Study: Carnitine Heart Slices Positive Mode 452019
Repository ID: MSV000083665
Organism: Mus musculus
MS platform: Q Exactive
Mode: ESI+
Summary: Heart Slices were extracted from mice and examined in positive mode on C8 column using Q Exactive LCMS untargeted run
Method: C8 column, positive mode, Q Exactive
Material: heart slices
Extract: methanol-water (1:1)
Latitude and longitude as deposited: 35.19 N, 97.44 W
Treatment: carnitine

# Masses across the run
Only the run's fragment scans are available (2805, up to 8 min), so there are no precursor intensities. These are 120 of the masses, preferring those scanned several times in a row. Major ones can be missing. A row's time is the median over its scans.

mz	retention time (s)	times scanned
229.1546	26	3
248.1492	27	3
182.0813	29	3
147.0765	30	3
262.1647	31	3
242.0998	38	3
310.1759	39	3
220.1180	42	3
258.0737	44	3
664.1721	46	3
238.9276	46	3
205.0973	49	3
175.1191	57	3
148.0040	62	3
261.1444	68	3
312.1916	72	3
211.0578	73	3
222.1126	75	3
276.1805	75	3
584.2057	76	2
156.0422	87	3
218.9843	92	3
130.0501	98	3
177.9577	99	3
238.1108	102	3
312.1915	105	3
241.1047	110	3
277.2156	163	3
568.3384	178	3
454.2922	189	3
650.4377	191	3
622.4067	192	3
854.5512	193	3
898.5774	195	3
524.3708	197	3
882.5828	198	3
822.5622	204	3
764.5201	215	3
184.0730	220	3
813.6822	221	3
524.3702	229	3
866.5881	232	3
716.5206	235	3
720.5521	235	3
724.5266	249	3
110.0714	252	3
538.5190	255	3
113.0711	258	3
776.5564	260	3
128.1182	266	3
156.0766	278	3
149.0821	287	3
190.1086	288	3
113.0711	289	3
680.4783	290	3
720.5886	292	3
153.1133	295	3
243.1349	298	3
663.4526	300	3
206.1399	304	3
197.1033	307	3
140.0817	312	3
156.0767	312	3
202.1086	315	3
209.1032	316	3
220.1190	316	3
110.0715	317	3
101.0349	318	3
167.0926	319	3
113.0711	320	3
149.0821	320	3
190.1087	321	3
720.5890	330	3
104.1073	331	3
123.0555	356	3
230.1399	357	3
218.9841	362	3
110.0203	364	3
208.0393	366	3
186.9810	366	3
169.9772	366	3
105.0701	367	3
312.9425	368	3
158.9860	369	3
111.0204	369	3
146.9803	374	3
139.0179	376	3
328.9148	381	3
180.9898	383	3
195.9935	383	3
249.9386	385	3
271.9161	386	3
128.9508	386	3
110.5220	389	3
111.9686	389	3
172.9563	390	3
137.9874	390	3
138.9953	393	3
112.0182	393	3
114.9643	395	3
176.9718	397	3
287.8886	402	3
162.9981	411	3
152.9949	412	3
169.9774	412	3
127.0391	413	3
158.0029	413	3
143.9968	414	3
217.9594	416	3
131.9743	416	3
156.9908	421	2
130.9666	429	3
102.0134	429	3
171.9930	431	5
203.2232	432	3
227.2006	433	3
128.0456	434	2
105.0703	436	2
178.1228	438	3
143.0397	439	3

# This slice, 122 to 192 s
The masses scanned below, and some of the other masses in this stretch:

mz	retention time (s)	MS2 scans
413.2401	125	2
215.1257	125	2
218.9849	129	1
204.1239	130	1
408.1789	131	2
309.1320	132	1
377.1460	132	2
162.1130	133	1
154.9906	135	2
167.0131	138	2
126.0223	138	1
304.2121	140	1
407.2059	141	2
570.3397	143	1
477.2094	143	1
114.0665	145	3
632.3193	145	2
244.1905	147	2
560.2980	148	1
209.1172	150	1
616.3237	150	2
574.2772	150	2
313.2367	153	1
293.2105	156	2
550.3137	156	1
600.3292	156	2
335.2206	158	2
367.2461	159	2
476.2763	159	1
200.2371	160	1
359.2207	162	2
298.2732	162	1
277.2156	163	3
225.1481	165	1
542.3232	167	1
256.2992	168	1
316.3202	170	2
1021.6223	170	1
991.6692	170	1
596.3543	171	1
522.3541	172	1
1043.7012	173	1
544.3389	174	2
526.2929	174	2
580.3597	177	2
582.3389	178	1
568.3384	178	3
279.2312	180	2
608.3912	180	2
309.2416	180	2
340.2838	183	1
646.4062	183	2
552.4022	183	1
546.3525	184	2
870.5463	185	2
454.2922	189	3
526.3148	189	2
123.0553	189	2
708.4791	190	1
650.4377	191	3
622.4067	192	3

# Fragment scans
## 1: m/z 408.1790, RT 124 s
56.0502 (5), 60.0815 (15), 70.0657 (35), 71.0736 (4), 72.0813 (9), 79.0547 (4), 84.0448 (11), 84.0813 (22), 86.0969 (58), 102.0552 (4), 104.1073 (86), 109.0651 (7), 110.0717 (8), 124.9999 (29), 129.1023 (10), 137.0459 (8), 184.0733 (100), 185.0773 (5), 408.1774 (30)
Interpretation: Small ions: 109.0651 C7H9O+, 104.1073 C5H14NO+, 86.0969 C5H12N+, 84.0813 C5H10N+, 84.0448 C4H6NO+, 72.0813 C4H10N+, 70.0657 C4H8N+, 60.0815 C3H10N+. Possible markers: 104.1073 (choline), 84.0813 (lysine or pipecolate immonium), 70.0657 (proline immonium). No formula scored well. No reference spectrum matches.

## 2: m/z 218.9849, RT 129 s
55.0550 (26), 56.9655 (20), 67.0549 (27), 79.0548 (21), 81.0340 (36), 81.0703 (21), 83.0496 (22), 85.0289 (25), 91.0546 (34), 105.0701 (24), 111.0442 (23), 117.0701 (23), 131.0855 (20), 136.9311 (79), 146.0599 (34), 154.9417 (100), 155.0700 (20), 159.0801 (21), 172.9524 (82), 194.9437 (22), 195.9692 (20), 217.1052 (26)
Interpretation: Reads as inorganic or metal-containing ion. Estimated probability 0.80.

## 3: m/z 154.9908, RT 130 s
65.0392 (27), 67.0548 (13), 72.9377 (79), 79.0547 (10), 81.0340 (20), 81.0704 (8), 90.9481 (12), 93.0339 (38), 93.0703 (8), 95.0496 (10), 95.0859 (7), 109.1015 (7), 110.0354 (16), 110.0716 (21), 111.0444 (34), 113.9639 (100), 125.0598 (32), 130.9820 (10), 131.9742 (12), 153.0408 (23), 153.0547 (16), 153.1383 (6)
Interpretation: Likely iron adduct ion: FeC4H7N2O+. A better scan would help confirm this. Estimated probability 0.92.

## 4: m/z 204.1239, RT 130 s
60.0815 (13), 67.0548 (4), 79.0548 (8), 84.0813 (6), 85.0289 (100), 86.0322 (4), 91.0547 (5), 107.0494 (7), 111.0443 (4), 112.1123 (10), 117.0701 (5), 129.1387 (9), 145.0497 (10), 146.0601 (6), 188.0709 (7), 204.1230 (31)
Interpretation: Tentative composition C9H18NO4+. Estimated probability 0.87.
Peak assignments: 204.1230: C9H18NO4+ precursor | 145.0497: C6H9O4+ | 112.1123: C7H14N+ | 111.0443: C6H7O2+ | 107.0494: C7H7O+ | 91.0547: C7H7+ | 85.0289: C4H5O2+ | 84.0813: C5H10N+ | 79.0548: C6H7+ | 67.0548: C5H7+ | 60.0815: C3H10N+

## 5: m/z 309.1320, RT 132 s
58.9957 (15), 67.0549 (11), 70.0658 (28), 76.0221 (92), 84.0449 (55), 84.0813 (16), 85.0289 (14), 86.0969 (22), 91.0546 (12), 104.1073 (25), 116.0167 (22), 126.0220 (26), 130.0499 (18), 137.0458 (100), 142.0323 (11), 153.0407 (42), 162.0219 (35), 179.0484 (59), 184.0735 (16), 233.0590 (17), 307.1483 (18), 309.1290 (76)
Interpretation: Small ions: 130.0499 C5H8NO3+, 104.1073 C5H14NO+, 91.0546 C7H7+, 86.0969 C5H12N+, 85.0289 C4H5O2+, 84.0813 C5H10N+, 84.0449 C4H6NO+, 70.0658 C4H8N+, 67.0549 C5H7+. Possible markers: 104.1073 (choline), 84.0813 (lysine or pipecolate immonium), 84.0449 (glutamate or glutamine fragment). No formula scored well. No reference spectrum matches.

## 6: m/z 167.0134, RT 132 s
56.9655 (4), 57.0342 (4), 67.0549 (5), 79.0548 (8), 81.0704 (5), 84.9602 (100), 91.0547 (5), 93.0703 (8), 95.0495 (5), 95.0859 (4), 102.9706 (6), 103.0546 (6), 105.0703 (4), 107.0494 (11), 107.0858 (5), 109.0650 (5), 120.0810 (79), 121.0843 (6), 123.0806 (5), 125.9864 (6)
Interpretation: No formula scored well. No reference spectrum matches.

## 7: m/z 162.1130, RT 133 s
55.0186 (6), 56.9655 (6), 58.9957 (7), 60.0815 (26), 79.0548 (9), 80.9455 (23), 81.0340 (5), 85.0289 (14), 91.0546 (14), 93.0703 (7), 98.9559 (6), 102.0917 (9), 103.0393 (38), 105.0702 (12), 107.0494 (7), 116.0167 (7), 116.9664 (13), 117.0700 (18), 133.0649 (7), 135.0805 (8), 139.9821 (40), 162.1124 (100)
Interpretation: The ion is C7H16NO3+.

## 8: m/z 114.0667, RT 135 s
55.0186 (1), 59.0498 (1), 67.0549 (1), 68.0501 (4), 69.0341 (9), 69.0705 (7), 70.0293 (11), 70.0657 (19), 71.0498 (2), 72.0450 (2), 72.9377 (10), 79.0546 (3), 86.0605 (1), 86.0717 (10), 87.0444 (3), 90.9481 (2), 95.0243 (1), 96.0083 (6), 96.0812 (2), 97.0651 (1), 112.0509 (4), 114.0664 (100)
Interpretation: Losses from the precursor: CO to 86.0717. Small ions: 112.0509 C4H6N3O+, 97.0651 C6H9O+, 87.0444 C4H7O2+, 86.0605 C4H8NO+, 72.0450 C3H6NO+, 71.0498 C4H7O+, 70.0657 C4H8N+, 70.0293 C3H4NO+, 69.0705 C5H9+, 69.0341 C4H5O+, 68.0501 C4H6N+, 67.0549 C5H7+, 59.0498 C3H7O+, 55.0186 C3H3O+. Possible markers: 70.0657 (proline immonium). No formula scored well. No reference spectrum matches.

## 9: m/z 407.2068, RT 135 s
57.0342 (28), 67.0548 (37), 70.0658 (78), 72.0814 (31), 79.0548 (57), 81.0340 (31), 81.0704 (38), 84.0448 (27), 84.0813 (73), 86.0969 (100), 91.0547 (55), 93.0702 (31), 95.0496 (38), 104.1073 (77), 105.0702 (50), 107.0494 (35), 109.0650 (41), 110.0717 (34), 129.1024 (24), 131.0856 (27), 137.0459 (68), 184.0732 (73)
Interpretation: Small ions: 131.0856 C10H11+, 109.0650 C7H9O+, 107.0494 C7H7O+, 105.0702 C8H9+, 104.1073 C5H14NO+, 95.0496 C6H7O+, 93.0702 C7H9+, 91.0547 C7H7+, 86.0969 C5H12N+, 84.0813 C5H10N+, 84.0448 C4H6NO+, 81.0704 C6H9+, 81.0340 C5H5O+, 79.0548 C6H7+, 72.0814 C4H10N+, 70.0658 C4H8N+, 67.0548 C5H7+, 57.0342 C3H5O+. Possible markers: 104.1073 (choline), 91.0547 (benzyl or tropylium), 84.0813 (lysine or pipecolate immonium). Ranked ion formulas (unconfirmed): C23H27N4O3+, score 0.40. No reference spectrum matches.

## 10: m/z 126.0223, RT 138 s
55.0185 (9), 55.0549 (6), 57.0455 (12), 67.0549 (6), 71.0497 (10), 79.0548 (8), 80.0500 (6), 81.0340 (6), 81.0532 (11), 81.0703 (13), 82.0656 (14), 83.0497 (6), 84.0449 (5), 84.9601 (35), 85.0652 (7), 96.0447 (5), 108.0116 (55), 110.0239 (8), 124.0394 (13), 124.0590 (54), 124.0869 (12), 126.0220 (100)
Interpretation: [M+H]+ of C2H7NO3S, probably Taurine, NCCS(=O)(=O)O. Much of the strong signal is not assigned to this ion.

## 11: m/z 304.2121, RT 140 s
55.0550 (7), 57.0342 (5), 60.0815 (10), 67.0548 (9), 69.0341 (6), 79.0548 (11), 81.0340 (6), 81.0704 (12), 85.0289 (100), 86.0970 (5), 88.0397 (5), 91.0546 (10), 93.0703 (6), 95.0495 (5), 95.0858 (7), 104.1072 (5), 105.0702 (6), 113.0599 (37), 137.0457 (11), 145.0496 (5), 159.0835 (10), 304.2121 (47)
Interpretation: acylcarnitine; CAR 8:0;O; C15H29NO5; [M+H]+.
Peak assignments: 304.2121: C15H30NO5+ precursor | 145.0496: C6H9O4+ | 137.0457: C4H9O5+ | 113.0599: C6H9O2+ | 105.0702: C8H9+ | 104.1072: C5H14NO+ | 95.0858: C7H11+ | 95.0495: C6H7O+ | 93.0703: C7H9+ | 91.0546: C7H7+ | 88.0397: C3H6NO2+ | 86.0970: C5H12N+ | 85.0289: C4H5O2+ | 81.0704: C6H9+ | 81.0340: C5H5O+ | 79.0548: C6H7+ | 69.0341: C4H5O+ | 67.0548: C5H7+ | 60.0815: C3H10N+ | 57.0342: C3H5O+ | 55.0550: C4H7+

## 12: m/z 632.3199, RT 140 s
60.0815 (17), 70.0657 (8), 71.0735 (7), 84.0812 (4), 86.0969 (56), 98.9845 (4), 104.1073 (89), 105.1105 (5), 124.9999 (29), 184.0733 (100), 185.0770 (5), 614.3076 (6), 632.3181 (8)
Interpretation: Small ions: 104.1073 C5H14NO+, 86.0969 C5H12N+, 70.0657 C4H8N+, 60.0815 C3H10N+. Possible markers: 104.1073 (choline). No formula scored well. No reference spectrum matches.

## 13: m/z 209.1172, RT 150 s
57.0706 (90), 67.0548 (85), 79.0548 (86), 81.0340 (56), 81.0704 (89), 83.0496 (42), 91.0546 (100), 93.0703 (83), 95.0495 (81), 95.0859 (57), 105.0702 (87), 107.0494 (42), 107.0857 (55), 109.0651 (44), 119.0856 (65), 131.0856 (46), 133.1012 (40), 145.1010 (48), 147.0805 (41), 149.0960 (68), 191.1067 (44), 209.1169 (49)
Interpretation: The ion is C12H17O3+. May be an in-source fragment. Estimated probability 0.99.
Peak assignments: 209.1169: C12H17O3+ precursor | 191.1067: C12H15O2+ | 149.0960: C10H13O+ | 147.0805: C10H11O+ | 145.1010: C11H13+ | 133.1012: C10H13+ | 131.0856: C10H11+ | 119.0856: C9H11+ | 109.0651: C7H9O+ | 107.0857: C8H11+ | 107.0494: C7H7O+ | 105.0702: C8H9+ | 95.0859: C7H11+ | 95.0495: C6H7O+ | 93.0703: C7H9+ | 91.0546: C7H7+ | 83.0496: C5H7O+ | 81.0704: C6H9+ | 81.0340: C5H5O+ | 79.0548: C6H7+ | 67.0548: C5H7+ | 57.0706: C4H9+

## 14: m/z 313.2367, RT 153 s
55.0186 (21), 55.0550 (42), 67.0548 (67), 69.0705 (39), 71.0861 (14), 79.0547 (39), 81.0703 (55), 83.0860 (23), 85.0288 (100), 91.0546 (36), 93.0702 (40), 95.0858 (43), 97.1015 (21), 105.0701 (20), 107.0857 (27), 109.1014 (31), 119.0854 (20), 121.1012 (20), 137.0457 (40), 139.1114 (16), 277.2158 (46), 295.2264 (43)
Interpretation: Level 3: related to FA 20:3;O2, with -C2H2 (-26.0157 Da). Likely C18H32O4, observed as [M+H]+. The scaffold is a hypothesis.
Peak assignments: 277.2158: C18H29O2+ | 121.1012: C9H13+ | 119.0854: C9H11+ | 109.1014: C8H13+ | 107.0857: C8H11+ | 105.0701: C8H9+ | 97.1015: C7H13+ | 95.0858: C7H11+ | 93.0702: C7H9+ | 91.0546: C7H7+ | 85.0288: C4H5O2+ | 83.0860: C6H11+ | 81.0703: C6H9+ | 79.0547: C6H7+ | 71.0861: C5H11+ | 69.0705: C5H9+ | 67.0548: C5H7+ | 55.0550: C4H7+ | 55.0186: C3H3O+

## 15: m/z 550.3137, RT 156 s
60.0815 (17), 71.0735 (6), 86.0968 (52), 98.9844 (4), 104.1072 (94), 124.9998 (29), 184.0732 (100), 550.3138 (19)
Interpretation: The ion is C26H49NO9P+. Estimated probability 0.93.
Peak assignments: 550.3138: C26H49NO9P+ precursor | 124.9998: C2H6O4P+ | 104.1072: C5H14NO+ | 98.9844: H4O4P+ | 86.0968: C5H12N+ | 60.0815: C3H10N+

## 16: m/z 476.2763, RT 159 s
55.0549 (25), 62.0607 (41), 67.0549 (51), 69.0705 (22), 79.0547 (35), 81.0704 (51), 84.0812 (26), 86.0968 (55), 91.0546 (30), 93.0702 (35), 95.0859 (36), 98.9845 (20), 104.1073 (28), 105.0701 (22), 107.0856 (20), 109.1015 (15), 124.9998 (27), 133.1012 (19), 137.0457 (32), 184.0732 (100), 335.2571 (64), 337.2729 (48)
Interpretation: The ion is C23H43NO7P+. Estimated probability 0.97.
Peak assignments: 133.1012: C10H13+ | 124.9998: C2H6O4P+ | 109.1015: C8H13+ | 107.0856: C8H11+ | 105.0701: C8H9+ | 104.1073: C5H14NO+ | 98.9845: H4O4P+ | 95.0859: C7H11+ | 93.0702: C7H9+ | 91.0546: C7H7+ | 86.0968: C5H12N+ | 84.0812: C5H10N+ | 81.0704: C6H9+ | 79.0547: C6H7+ | 69.0705: C5H9+ | 67.0549: C5H7+ | 62.0607: C2H8NO+ | 55.0549: C4H7+

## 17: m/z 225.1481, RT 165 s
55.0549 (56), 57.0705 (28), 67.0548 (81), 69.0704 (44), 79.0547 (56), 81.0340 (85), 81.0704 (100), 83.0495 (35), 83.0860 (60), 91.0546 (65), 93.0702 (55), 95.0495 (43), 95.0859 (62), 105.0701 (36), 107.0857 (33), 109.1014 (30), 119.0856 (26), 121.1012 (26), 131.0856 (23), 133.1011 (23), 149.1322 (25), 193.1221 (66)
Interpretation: Likely formula C13H20O3 ([M+H]+, ion C13H21O3+). Estimated probability 0.86. Class: Fatty Acyls.
Peak assignments: 193.1221: C12H17O2+ | 149.1322: C11H17+ | 133.1011: C10H13+ | 131.0856: C10H11+ | 121.1012: C9H13+ | 119.0856: C9H11+ | 109.1014: C8H13+ | 107.0857: C8H11+ | 105.0701: C8H9+ | 95.0859: C7H11+ | 95.0495: C6H7O+ | 93.0702: C7H9+ | 91.0546: C7H7+ | 83.0860: C6H11+ | 83.0495: C5H7O+ | 81.0704: C6H9+ | 81.0340: C5H5O+ | 79.0547: C6H7+ | 69.0704: C5H9+ | 67.0548: C5H7+ | 57.0705: C4H9+ | 55.0549: C4H7+
Ranked candidates for C13H20O3 [M+H]+: 0.36 methyl 8-(furan-2-yl)octanoate, COC(=O)CCCCCCCc1ccco1 | 0.03 Methyl jasmonate, CCC=CCC1C(=O)CCC1CC(=O)OC | 0.61 not listed

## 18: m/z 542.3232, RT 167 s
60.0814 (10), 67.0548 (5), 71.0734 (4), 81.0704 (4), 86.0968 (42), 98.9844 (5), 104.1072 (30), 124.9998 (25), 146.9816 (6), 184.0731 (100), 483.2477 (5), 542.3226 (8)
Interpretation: The ion is C26H50NNaO7P+. Another ion of the same compound would help confirm this. Estimated probability 0.98.
Peak assignments: 542.3226: C26H50NNaO7P+ precursor | 483.2477: C23H41NaO7P+ | 146.9816: C2H5NaO4P+ | 104.1072: C5H14NO+ | 86.0968: C5H12N+ | 81.0704: C6H9+ | 67.0548: C5H7+ | 60.0814: C3H10N+

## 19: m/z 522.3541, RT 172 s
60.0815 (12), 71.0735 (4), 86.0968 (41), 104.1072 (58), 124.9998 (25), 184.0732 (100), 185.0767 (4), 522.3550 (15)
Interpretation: Level 3: LPC 18:1 | C26H52NO7P | [M+H]+. The chain is known only by its carbons and double bonds.
Peak assignments: 522.3550: C26H53NO7P+ precursor | 124.9998: C2H6O4P+ | 104.1072: C5H14NO+ | 86.0968: C5H12N+ | 60.0815: C3H10N+

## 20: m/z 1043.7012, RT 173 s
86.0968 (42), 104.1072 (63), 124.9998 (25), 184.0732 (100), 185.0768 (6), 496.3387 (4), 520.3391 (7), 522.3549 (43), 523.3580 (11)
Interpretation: Appears at about the same time as scan 19, and together they fit one molecule, C26H52NO7P, as [M+H]+ there and [2M+H]+ here. That would make the ion C52H105N2O14P2+.
Peak assignments: 124.9998: C2H6O4P+ | 104.1072: C5H14NO+ | 86.0968: C5H12N+

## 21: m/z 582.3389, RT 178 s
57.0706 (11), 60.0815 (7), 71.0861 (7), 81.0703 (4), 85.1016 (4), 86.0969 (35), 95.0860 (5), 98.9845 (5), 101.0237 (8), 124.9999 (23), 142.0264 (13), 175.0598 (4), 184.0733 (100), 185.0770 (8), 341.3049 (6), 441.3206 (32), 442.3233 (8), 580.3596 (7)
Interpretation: The ion is C27H53NO10P+. Estimated probability 0.94.
Peak assignments: 441.3206: C25H45O6+ | 341.3049: C21H41O3+ | 175.0598: C7H11O5+ | 142.0264: C2H9NO4P+ | 124.9999: C2H6O4P+ | 101.0237: C4H5O3+ | 98.9845: H4O4P+ | 95.0860: C7H11+ | 86.0969: C5H12N+ | 85.1016: C6H13+ | 81.0703: C6H9+ | 71.0861: C5H11+ | 60.0815: C3H10N+ | 57.0706: C4H9+

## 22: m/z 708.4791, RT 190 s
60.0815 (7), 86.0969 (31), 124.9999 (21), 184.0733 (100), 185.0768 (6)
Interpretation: The ion is C36H71NO10P+. Estimated probability 0.97.
Peak assignments: 124.9999: C2H6O4P+ | 86.0969: C5H12N+ | 60.0815: C3H10N+

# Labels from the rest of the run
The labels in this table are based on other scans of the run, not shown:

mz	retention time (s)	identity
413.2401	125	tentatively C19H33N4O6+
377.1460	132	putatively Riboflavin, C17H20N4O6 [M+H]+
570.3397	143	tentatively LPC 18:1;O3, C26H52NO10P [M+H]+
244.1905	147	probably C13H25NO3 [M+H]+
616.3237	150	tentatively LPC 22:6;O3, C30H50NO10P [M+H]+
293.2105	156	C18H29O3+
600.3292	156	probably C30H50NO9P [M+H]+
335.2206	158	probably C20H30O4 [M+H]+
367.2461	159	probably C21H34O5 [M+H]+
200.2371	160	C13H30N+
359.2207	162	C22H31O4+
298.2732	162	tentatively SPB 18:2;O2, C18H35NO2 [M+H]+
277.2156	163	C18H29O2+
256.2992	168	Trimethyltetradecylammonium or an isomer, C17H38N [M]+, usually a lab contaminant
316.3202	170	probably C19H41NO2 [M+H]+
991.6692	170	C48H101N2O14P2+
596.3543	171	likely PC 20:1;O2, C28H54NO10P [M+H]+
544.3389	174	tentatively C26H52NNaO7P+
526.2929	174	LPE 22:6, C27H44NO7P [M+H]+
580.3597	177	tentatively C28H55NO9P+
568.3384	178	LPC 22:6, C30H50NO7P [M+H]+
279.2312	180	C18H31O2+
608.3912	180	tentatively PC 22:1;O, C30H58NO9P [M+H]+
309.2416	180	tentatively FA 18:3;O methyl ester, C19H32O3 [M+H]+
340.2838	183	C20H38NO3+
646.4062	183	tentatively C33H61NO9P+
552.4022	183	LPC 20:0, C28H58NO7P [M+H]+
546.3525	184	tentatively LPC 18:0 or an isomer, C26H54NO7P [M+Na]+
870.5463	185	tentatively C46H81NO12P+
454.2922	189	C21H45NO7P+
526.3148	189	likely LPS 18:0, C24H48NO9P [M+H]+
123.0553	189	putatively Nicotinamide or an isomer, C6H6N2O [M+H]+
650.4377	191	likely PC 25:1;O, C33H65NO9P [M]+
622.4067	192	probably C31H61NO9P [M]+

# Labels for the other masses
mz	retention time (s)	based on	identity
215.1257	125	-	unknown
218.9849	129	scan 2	probably an inorganic or metal-containing ion
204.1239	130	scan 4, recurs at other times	tentatively C9H18NO4+ (perhaps background, or a peak's tail)
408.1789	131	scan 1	unknown
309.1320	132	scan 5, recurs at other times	unknown (perhaps background, or a peak's tail)
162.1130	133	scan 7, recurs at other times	probably C7H16NO3+ (perhaps background, or a peak's tail)
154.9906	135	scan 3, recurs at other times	probably an iron adduct ion (perhaps background, or a peak's tail)
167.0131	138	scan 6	unknown
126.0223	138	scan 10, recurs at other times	likely Taurine, C2H7NO3S [M+H]+ (the spectrum may be mixed) (perhaps background, or a peak's tail)
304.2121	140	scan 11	CAR 8:0;O, C15H29NO5 [M+H]+
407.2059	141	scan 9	unknown
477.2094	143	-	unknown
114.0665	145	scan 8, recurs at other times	unknown (perhaps background, or a peak's tail)
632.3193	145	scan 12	unknown
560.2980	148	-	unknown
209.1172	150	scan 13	C12H17O3+
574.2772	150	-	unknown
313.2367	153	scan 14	probably C18H32O4 [M+H]+
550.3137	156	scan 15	C26H49NO9P+
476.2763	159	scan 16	C23H43NO7P+
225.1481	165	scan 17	probably C13H20O3 [M+H]+
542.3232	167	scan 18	probably C26H50NNaO7P+
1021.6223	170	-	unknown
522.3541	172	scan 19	LPC 18:1, C26H52NO7P [M+H]+
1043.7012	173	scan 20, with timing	probably [2M+H]+ of the molecule that gives 522.3541 (LPC 18:1)
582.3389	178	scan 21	C27H53NO10P+
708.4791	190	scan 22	C36H71NO10P+

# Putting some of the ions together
- At 172 s, 2 masses probably come from one molecule, LPC 18:1 (C26H52NO7P): 522.3541 [M+H]+ and 1043.7012 [2M+H]+.